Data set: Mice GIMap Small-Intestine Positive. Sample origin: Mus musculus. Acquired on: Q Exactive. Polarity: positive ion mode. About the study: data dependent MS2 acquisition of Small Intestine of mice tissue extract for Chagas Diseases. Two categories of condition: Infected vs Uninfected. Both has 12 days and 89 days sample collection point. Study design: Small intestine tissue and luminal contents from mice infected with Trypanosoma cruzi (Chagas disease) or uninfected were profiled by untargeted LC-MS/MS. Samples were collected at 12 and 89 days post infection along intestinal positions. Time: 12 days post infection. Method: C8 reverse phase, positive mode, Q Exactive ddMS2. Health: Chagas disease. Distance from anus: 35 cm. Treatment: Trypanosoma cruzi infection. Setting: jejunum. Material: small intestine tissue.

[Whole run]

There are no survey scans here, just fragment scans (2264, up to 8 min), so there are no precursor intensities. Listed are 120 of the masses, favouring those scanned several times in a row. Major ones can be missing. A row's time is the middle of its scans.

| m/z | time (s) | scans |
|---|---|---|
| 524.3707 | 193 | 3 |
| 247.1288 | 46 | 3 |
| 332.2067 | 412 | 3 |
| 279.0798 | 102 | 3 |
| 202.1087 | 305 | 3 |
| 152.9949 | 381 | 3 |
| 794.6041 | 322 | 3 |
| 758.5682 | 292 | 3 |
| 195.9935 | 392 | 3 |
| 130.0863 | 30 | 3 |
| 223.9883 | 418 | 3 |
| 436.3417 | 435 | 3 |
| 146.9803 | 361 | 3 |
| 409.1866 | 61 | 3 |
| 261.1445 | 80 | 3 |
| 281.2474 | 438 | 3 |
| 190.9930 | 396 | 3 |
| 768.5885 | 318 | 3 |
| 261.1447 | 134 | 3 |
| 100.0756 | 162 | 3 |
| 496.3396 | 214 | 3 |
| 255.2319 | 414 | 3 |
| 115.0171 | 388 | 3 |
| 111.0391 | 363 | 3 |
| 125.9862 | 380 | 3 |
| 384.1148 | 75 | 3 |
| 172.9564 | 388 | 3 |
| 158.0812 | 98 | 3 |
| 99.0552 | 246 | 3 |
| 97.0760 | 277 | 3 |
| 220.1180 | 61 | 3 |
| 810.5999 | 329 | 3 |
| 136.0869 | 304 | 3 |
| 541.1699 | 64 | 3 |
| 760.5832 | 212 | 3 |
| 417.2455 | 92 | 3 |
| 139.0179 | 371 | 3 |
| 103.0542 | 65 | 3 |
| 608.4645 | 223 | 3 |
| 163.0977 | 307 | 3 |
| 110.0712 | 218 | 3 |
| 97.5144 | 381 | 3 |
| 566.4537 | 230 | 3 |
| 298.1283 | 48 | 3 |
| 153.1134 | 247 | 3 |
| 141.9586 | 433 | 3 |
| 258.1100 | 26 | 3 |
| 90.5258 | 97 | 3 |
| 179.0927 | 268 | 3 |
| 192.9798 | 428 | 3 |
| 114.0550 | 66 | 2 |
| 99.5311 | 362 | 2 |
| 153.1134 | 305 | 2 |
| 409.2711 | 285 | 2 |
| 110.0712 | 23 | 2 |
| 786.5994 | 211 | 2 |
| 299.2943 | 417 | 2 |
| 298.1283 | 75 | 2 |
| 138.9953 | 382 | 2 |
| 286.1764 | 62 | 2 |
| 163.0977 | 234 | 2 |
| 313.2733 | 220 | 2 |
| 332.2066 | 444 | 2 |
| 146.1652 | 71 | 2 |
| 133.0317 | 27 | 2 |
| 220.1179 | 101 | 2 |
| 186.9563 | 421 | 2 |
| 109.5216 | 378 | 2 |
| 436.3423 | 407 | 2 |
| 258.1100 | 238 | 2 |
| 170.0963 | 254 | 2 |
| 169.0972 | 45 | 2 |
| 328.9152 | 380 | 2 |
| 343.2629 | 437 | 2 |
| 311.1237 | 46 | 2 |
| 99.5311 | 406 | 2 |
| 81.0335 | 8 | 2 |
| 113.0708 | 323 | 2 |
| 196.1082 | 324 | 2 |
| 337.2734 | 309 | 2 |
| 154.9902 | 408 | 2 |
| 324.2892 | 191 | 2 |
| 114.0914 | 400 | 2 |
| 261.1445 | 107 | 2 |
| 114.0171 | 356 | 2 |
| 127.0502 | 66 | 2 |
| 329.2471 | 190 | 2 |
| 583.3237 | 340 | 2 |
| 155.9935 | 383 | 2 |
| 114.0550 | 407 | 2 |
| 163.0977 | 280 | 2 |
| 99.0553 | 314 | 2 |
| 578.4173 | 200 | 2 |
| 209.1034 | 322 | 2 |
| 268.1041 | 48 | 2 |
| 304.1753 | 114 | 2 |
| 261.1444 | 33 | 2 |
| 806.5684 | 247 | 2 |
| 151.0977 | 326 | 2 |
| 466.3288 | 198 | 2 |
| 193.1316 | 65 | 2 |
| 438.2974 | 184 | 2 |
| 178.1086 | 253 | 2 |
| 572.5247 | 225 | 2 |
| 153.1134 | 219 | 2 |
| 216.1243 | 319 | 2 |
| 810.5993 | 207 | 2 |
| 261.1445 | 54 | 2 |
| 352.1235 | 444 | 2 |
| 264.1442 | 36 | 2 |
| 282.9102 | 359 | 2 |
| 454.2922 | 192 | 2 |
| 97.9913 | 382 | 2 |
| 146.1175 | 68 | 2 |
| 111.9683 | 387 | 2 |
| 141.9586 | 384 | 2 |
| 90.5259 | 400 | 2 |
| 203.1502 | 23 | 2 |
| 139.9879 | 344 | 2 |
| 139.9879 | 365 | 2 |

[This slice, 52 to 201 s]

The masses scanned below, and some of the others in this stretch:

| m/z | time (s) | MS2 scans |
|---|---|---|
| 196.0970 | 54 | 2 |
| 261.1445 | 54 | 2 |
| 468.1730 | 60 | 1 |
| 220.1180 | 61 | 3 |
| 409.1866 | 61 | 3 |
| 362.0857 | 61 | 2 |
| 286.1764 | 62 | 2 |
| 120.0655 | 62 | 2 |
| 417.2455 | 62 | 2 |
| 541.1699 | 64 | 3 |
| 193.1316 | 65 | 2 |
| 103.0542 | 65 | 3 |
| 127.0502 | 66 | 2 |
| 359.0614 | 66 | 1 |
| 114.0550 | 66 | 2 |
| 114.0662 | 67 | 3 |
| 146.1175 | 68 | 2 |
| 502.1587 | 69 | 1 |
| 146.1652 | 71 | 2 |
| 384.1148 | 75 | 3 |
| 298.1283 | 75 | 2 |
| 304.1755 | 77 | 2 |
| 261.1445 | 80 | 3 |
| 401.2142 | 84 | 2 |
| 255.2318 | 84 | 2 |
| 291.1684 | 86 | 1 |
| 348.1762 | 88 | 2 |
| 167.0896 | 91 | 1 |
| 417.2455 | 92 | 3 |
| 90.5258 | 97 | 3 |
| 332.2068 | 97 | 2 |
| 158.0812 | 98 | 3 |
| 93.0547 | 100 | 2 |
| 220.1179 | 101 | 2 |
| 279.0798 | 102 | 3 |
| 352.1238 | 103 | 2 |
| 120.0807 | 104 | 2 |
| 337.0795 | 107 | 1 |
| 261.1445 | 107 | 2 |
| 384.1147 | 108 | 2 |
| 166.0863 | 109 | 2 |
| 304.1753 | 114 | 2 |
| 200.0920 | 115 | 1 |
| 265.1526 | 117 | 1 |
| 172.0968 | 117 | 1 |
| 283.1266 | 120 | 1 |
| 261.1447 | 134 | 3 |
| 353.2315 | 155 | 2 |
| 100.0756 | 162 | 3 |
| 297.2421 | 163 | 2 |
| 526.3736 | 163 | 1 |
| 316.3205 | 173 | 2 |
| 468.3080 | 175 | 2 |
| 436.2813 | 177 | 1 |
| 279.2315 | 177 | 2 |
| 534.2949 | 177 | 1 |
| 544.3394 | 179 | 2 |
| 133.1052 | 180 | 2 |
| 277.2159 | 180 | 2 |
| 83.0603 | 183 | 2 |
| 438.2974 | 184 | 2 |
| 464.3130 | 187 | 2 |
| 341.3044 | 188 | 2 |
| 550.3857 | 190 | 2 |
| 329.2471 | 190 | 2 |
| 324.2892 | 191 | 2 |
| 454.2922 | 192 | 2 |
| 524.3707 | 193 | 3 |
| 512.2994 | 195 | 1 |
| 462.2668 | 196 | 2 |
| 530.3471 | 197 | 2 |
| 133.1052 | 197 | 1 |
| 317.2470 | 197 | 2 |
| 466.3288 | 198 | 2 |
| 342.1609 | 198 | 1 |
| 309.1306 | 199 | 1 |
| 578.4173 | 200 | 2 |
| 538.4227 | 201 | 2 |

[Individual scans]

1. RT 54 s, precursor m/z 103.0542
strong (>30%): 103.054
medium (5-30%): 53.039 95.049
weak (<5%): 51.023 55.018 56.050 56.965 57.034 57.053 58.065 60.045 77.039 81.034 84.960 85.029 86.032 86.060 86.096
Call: Fragments with one fitting formula: 77.039 C6H5+, 53.039 C4H5+, 51.023 C4H3+. No confident formula. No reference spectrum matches.

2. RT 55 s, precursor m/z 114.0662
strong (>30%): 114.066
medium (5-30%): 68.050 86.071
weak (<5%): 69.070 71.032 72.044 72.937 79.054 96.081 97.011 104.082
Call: The ion is C4H8N3O+.

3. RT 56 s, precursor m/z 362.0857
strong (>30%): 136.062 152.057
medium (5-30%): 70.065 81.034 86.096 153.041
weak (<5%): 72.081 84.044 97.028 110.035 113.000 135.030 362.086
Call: Tentatively COP(=O)(O)OCC1OC(n2cnc3c(=O)[nH]c(N)nc32)CC1O or a related isomer (C11H16N5O7P, [M+H]+). Confidence 0.51.
Structure candidates for C11H16N5O7P [M+H]+, most likely first: COP(=O)(O)OCC1OC(n2cnc3c(=O)[nH]c(N)nc32)CC1O, p=41% | not listed, p=59%
Annotated peaks: 362.086 = C11H17N5O7P+ precursor | 153.041 = C5H5N4O2+ | 152.057 = C5H6N5O+ | 136.062 = C5H6N5+ | 135.030 = C5H3N4O+ | 86.096 = C5H12N+ | 81.034 = C5H5O+ | 70.065 = C4H8N+

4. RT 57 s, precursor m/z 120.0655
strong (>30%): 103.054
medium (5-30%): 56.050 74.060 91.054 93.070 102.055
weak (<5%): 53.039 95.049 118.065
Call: C4H10NO3+; most likely C4H9NO3 as [M+H]+. No structure assigned.

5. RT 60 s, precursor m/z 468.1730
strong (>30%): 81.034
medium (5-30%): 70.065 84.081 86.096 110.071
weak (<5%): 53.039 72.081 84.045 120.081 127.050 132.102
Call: Fragments with one fitting formula: 110.071 C5H8N3+, 86.096 C5H12N+, 84.081 C5H10N+, 81.034 C5H5O+, 70.065 C4H8N+. Ranked ion formulas (unconfirmed): C19H26N5O9+ 0.17. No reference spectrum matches.

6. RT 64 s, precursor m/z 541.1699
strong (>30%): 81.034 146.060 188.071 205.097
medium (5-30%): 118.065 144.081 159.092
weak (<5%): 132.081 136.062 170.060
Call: Fragments with one fitting formula: 159.092 C10H11N2+, 144.081 C10H10N+, 118.065 C8H8N+, 81.034 C5H5O+. No confident formula. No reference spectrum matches.

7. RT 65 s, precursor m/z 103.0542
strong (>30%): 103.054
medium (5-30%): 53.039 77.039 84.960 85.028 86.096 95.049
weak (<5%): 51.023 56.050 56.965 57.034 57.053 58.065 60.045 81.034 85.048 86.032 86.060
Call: Fragments with one fitting formula: 77.039 C6H5+, 51.023 C4H3+. No confident formula. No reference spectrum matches.

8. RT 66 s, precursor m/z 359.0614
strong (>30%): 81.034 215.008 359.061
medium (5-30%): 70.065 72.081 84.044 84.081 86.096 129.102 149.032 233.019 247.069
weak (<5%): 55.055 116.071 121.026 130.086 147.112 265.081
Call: Tentatively COP(=O)(O)OCC1OC(n2cc(C)c(=O)[nH]c2=O)CC1O or a related isomer (C11H17N2O8P, [M+Na]+). Confidence 0.52.
Structure candidates for C11H17N2O8P [M+Na]+, most likely first: COP(=O)(O)OCC1OC(n2cc(C)c(=O)[nH]c2=O)CC1O, p=21% | Cc1cn(C2CC(O)C(COCP(=O)(O)O)O2)c(=O)[nH]c1=O, p=8% | Cc1cn(C2CC(O)C(C)(OCP(=O)(O)O)O2)c(=O)[nH]c1=O, p=4% | not listed, p=67%
Annotated peaks: 359.061 = C11H17N2NaO8P+ precursor | 149.032 = C5H6N2NaO2+ | 129.102 = C6H13N2O+ | 86.096 = C5H12N+ | 84.081 = C5H10N+ | 84.044 = C4H6NO+ | 81.034 = C5H5O+ | 72.081 = C4H10N+ | 70.065 = C4H8N+

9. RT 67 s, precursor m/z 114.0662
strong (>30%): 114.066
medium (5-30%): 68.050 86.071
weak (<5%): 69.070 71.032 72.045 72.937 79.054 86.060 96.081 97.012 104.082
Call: The ion is C4H8N3O+.

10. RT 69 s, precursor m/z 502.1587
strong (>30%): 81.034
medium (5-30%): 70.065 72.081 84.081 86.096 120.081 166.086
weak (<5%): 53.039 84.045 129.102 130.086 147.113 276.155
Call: Fragments with one fitting formula: 120.081 C8H10N+, 86.096 C5H12N+, 84.081 C5H10N+, 81.034 C5H5O+, 72.081 C4H10N+, 70.065 C4H8N+. Possible markers: 120.081 (phenylalanine immonium). Ranked ion formulas (unconfirmed): C20H29N3O10P+ 0.23. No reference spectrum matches.

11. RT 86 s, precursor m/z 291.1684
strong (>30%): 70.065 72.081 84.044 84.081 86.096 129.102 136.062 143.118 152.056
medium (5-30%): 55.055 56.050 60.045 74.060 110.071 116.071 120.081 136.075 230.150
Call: Fragments with one fitting formula: 143.118 C7H15N2O+, 136.075 C8H10NO+, 136.062 C5H6N5+, 129.102 C6H13N2O+, 120.081 C8H10N+, 116.071 C5H10NO2+, 110.071 C5H8N3+, 86.096 C5H12N+, 84.081 C5H10N+, 84.044 C4H6NO+, 74.060 C3H8NO+, 72.081 C4H10N+, 70.065 C4H8N+, 60.045 C2H6NO+, 56.050 C3H6N+, 55.055 C4H7+. Possible markers: 136.062 (protonated adenine), 110.071 (histidine immonium), 86.096 (leucine or isoleucine immonium). No confident formula. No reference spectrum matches.

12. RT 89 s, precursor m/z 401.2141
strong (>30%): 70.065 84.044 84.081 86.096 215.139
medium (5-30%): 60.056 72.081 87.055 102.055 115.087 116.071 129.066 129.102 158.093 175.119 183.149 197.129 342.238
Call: Fragments with one fitting formula: 158.093 C6H12N3O2+, 129.102 C6H13N2O+, 129.066 C5H9N2O2+, 116.071 C5H10NO2+, 115.087 C5H11N2O+, 102.055 C4H8NO2+, 87.055 C3H7N2O+, 86.096 C5H12N+, 84.081 C5H10N+, 84.044 C4H6NO+, 72.081 C4H10N+, 70.065 C4H8N+. Possible markers: 86.096 (leucine or isoleucine immonium), 84.081 (lysine or pipecolate immonium), 84.044 (glutamate or glutamine fragment). Ranked ion formulas (unconfirmed): C16H29N6O6+ 0.39. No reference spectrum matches.

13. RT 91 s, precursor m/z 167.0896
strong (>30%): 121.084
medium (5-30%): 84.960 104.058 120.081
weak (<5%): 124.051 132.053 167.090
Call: Ion formula probably C9H12NO2+. The selected precursor is its M+1 isotope peak.

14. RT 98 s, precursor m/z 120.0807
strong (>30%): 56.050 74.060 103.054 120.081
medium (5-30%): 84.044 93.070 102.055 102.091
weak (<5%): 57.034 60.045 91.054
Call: The ion is C8H10N+. Possibly formed in the source. Confidence 1.00.
Annotated peaks: 120.081 = C8H10N+ precursor | 103.054 = C8H7+ (NH3 lost) | 93.070 = C7H9+ (HCN lost) | 91.054 = C7H7+ (CH3N lost) | 56.050 = C3H6N+ (C5H4 lost)

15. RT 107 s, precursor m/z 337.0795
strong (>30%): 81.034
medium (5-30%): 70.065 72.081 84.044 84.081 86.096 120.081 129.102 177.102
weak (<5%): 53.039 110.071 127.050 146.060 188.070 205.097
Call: [M+H]+ of C11H17N2O8P; best candidate, uncertain: COP(=O)(O)OC1CC(n2cc(C)c(=O)[nH]c2=O)OC1CO. Confidence 0.51.
Structure candidates for C11H17N2O8P [M+H]+, most likely first: COP(=O)(O)OC1CC(n2cc(C)c(=O)[nH]c2=O)OC1CO, p=51% | Cc1cn(C2CC(O)C(C)(OCP(=O)(O)O)O2)c(=O)[nH]c1=O, p=6% | COP(=O)(O)OCC1OC(n2cc(C)c(=O)[nH]c2=O)CC1O, p=5% | not listed, p=38%
Annotated peaks: 177.102 = C10H13N2O+ | 129.102 = C6H13N2O+ | 120.081 = C8H10N+ | 86.096 = C5H12N+ | 84.081 = C5H10N+ | 84.044 = C4H6NO+ | 81.034 = C5H5O+ | 72.081 = C4H10N+ | 70.065 = C4H8N+

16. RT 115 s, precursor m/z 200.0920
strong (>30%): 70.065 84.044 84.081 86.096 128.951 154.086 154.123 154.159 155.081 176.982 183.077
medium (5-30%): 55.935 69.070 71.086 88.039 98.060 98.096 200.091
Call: The ion is C9H14NO4+.

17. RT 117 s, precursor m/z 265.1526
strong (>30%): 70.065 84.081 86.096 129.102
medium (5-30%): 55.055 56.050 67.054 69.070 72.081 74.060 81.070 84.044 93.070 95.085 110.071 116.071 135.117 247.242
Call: Fragments with one fitting formula: 135.117 C10H15+, 129.102 C6H13N2O+, 116.071 C5H10NO2+, 95.085 C7H11+, 93.070 C7H9+, 86.096 C5H12N+, 84.081 C5H10N+, 84.044 C4H6NO+, 81.070 C6H9+, 74.060 C3H8NO+, 72.081 C4H10N+, 70.065 C4H8N+, 69.070 C5H9+, 67.054 C5H7+, 56.050 C3H6N+, 55.055 C4H7+. Possible markers: 86.096 (leucine or isoleucine immonium), 84.081 (lysine or pipecolate immonium), 84.044 (glutamate or glutamine fragment). No confident formula. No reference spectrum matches.

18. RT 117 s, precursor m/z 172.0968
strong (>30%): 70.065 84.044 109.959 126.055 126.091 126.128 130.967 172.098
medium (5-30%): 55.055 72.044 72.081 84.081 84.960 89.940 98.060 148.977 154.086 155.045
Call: C8H14NO3+; most likely C8H13NO3 as [M+H]+. No structure assigned.

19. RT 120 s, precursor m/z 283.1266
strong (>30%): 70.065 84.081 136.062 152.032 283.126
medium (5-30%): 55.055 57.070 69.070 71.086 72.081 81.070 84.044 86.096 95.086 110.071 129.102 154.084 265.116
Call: The ion is C11H20N2NaO5+. This ion alone may not settle the call. Confidence 0.96.
Annotated peaks: 283.126 = C11H20N2NaO5+ precursor | 265.116 = C11H18N2NaO4+ (H2O lost) | 154.084 = C6H13NNaO2+ | 152.032 = C5H7NNaO3+ | 129.102 = C6H13N2O+ | 95.086 = C7H11+ | 86.096 = C5H12N+ | 84.081 = C5H10N+ | 84.044 = C4H6NO+ | 81.070 = C6H9+ | 72.081 = C4H10N+ | 71.086 = C5H11+ | 70.065 = C4H8N+ | 69.070 = C5H9+ | 57.070 = C4H9+ | 55.055 = C4H7+

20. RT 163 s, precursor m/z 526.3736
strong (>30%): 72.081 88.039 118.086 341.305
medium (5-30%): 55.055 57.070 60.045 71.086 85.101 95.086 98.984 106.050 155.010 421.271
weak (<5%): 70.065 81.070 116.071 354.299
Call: Ranked ion formulas (unconfirmed): C29H52NO7+ 0.72. Under C29H52NO7+: peaks explained: 354.299 C21H40NO3+, 341.305 C21H41O3+, 118.086 C5H12NO2+, 116.071 C5H10NO2+, 106.050 C3H8NO3+, 95.086 C7H11+, 88.039 C3H6NO2+, 85.101 C6H13+, 81.070 C6H9+, 72.081 C4H10N+, 71.086 C5H11+, 70.065 C4H8N+, 60.045 C2H6NO+, 57.070 C4H9+, 55.055 C4H7+. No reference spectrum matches.

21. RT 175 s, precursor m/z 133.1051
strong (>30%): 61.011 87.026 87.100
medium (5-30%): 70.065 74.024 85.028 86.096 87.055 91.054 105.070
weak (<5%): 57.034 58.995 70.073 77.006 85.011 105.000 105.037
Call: Precursor loses CH2O2 to 87.100. No confident formula. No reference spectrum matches.

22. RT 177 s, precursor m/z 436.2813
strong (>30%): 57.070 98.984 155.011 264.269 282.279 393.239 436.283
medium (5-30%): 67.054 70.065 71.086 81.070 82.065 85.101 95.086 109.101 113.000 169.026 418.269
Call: Ion formula probably C21H43NO6P+. Confidence 0.60.
Annotated peaks: 436.283 = C21H43NO6P+ precursor | 393.239 = C19H38O6P+ (C2H5N lost) | 282.279 = C18H36NO+ | 264.269 = C18H34N+ | 169.026 = C4H10O5P+ | 155.011 = C3H8O5P+ | 113.000 = CH6O4P+ | 109.101 = C8H13+ | 98.984 = H4O4P+ | 95.086 = C7H11+ | 85.101 = C6H13+ | 82.065 = C5H8N+ | 81.070 = C6H9+ | 71.086 = C5H11+ | 70.065 = C4H8N+ | 67.054 = C5H7+ | 57.070 = C4H9+

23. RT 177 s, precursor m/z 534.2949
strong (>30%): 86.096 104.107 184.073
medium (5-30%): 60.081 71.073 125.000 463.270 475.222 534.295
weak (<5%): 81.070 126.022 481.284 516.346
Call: A weak lead: LPC 16:0, C24H50NO7P, [M+K]+. Confidence 0.56.
Annotated peaks: 534.295 = C24H50KNO7P+ precursor | 475.222 = C21H41KO7P+ (C3H9N lost) | 104.107 = C5H14NO+ | 86.096 = C5H12N+ | 60.081 = C3H10N+

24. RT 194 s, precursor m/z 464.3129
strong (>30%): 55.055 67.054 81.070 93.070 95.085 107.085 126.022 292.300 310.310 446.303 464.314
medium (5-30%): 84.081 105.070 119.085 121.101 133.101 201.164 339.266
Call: A weak lead: LPE O-18:2, C23H46NO6P, [M+H]+. Confidence 0.55.
Annotated peaks: 464.314 = C23H47NO6P+ precursor | 446.303 = C23H45NO5P+ (H2O lost) | 339.266 = C17H40O4P+ | 310.310 = C20H40NO+ | 292.300 = C20H38N+ | 201.164 = C15H21+ | 133.101 = C10H13+ | 121.101 = C9H13+ | 119.085 = C9H11+ | 107.085 = C8H11+ | 105.070 = C8H9+ | 95.085 = C7H11+ | 93.070 = C7H9+ | 84.081 = C5H10N+ | 81.070 = C6H9+ | 67.054 = C5H7+ | 55.055 = C4H7+

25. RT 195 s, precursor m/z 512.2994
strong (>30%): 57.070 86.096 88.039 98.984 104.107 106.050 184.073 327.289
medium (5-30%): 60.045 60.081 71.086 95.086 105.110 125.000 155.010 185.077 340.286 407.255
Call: A weak lead: LPS 17:0, C23H46NO9P, [M+H]+. Confidence 0.60.
Annotated peaks: 407.255 = C20H40O6P+ | 327.289 = C20H39O3+ | 184.073 = C5H15NO4P+ | 155.010 = C3H8O5P+ | 125.000 = C2H6O4P+ | 106.050 = C3H8NO3+ | 104.107 = C5H14NO+ | 98.984 = H4O4P+ | 95.086 = C7H11+ | 88.039 = C3H6NO2+ | 86.096 = C5H12N+ | 71.086 = C5H11+ | 60.081 = C3H10N+ | 60.045 = C2H6NO+ | 57.070 = C4H9+

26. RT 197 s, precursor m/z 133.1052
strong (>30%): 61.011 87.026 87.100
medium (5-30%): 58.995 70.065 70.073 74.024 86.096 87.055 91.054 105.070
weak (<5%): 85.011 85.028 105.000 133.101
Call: The ion is C6H14NO2+. The selected precursor is its M+1 isotope peak.

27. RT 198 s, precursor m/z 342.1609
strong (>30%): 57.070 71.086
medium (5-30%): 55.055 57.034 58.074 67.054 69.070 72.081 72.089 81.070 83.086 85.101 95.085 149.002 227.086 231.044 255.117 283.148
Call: Fragments with one fitting formula: 95.085 C7H11+, 85.101 C6H13+, 83.086 C6H11+, 81.070 C6H9+, 72.081 C4H10N+, 71.086 C5H11+, 69.070 C5H9+, 67.054 C5H7+, 57.070 C4H9+, 57.034 C3H5O+, 55.055 C4H7+. Ranked ion formulas (unconfirmed): C19H21FN3O2+ 0.09. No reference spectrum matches.

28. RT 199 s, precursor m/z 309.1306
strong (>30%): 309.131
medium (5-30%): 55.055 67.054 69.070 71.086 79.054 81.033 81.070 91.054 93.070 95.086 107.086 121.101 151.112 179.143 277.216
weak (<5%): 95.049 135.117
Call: Fragments with one fitting formula: 151.112 C10H15O+, 135.117 C10H15+, 121.101 C9H13+, 107.086 C8H11+, 95.086 C7H11+, 95.049 C6H7O+, 93.070 C7H9+, 91.054 C7H7+, 81.070 C6H9+, 81.033 C5H5O+, 79.054 C6H7+, 71.086 C5H11+, 69.070 C5H9+, 67.054 C5H7+, 55.055 C4H7+. Possible markers: 91.054 (benzyl or tropylium). No confident formula. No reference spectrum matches.

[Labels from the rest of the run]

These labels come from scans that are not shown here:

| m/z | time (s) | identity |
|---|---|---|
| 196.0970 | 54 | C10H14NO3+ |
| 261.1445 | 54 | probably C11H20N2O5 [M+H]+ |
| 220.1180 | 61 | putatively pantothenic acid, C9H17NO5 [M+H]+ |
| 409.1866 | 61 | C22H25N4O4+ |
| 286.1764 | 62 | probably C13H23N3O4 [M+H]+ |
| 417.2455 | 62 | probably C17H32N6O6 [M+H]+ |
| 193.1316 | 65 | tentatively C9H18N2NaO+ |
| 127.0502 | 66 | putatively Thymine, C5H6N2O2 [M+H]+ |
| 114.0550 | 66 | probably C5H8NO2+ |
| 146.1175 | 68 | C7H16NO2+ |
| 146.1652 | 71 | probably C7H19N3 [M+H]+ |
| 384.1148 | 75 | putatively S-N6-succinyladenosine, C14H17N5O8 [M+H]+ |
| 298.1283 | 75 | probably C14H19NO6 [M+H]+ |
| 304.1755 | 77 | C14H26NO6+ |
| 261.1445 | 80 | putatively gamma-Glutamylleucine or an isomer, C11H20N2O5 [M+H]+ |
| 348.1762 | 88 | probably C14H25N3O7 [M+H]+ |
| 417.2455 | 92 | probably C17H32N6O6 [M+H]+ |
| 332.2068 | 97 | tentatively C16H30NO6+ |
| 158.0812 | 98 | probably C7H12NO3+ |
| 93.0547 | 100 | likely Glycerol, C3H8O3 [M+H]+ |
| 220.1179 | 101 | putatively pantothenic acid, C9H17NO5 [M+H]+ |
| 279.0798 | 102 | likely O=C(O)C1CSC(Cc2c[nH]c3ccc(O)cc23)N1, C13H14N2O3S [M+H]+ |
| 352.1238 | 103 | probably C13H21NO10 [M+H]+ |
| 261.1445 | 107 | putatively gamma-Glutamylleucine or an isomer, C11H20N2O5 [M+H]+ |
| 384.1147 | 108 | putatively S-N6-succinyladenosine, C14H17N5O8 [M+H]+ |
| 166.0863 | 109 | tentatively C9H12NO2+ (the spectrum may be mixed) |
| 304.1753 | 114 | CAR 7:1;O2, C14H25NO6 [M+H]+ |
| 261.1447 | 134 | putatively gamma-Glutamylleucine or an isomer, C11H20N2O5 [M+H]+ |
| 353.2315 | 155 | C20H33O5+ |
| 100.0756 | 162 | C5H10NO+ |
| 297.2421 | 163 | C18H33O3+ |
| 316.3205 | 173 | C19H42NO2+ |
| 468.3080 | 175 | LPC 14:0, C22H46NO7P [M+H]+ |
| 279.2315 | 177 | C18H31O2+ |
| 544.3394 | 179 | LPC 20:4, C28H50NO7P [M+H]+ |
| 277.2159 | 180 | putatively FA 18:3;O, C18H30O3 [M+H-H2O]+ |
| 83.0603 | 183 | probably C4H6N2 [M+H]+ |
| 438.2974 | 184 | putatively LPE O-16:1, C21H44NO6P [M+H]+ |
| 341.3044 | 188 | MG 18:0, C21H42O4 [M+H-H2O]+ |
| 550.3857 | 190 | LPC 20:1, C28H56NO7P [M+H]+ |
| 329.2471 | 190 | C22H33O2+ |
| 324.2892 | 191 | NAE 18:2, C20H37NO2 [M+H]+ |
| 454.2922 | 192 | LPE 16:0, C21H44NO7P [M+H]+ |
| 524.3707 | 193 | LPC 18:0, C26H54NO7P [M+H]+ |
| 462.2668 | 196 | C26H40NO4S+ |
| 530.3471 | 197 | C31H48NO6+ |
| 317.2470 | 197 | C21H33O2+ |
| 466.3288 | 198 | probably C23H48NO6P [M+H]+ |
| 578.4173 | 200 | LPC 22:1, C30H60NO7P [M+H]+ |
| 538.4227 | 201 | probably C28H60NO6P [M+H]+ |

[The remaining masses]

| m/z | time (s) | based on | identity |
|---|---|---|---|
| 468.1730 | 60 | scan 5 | unknown |
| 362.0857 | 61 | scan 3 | tentatively COP(=O)(O)OCC1OC(n2cnc3c(=O)[nH]c(N)nc32)CC1O or an isomer, C11H16N5O7P [M+H]+ |
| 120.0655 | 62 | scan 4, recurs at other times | probably C4H9NO3 [M+H]+ (perhaps background, or a peak's tail) |
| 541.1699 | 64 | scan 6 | unknown |
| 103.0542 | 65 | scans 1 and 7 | unknown |
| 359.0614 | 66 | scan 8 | tentatively COP(=O)(O)OCC1OC(n2cc(C)c(=O)[nH]c2=O)CC1O or an isomer, C11H17N2O8P [M+Na]+ |
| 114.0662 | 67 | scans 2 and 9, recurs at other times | probably C4H8N3O+ (perhaps background, or a peak's tail) |
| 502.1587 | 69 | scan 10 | unknown |
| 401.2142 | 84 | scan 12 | unknown |
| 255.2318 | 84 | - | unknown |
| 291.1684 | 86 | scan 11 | unknown |
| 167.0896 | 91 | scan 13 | perhaps an isotope peak of C9H12NO2+ |
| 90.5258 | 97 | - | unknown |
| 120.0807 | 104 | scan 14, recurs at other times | C8H10N+ (perhaps background, or a peak's tail) |
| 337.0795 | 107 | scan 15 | tentatively COP(=O)(O)OC1CC(n2cc(C)c(=O)[nH]c2=O)OC1CO, C11H17N2O8P [M+H]+ |
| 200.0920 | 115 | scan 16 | probably C9H14NO4+ |
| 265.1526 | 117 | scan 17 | unknown |
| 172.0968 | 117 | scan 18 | probably C8H13NO3 [M+H]+ |
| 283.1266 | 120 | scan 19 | probably C11H20N2NaO5+ |
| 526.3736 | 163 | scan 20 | unknown |
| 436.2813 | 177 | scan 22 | tentatively C21H43NO6P+ |
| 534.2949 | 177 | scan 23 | tentatively LPC 16:0, C24H50NO7P [M+K]+ |
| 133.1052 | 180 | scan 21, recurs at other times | unknown (perhaps background, or a peak's tail) |
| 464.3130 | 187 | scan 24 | tentatively LPE O-18:2, C23H46NO6P [M+H]+ |
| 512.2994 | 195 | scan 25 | tentatively LPS 17:0, C23H46NO9P [M+H]+ |
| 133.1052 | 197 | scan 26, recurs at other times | perhaps an isotope peak of C6H14NO2+ (perhaps background, or a peak's tail) |
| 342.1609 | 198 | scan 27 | unknown |
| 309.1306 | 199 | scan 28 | unknown |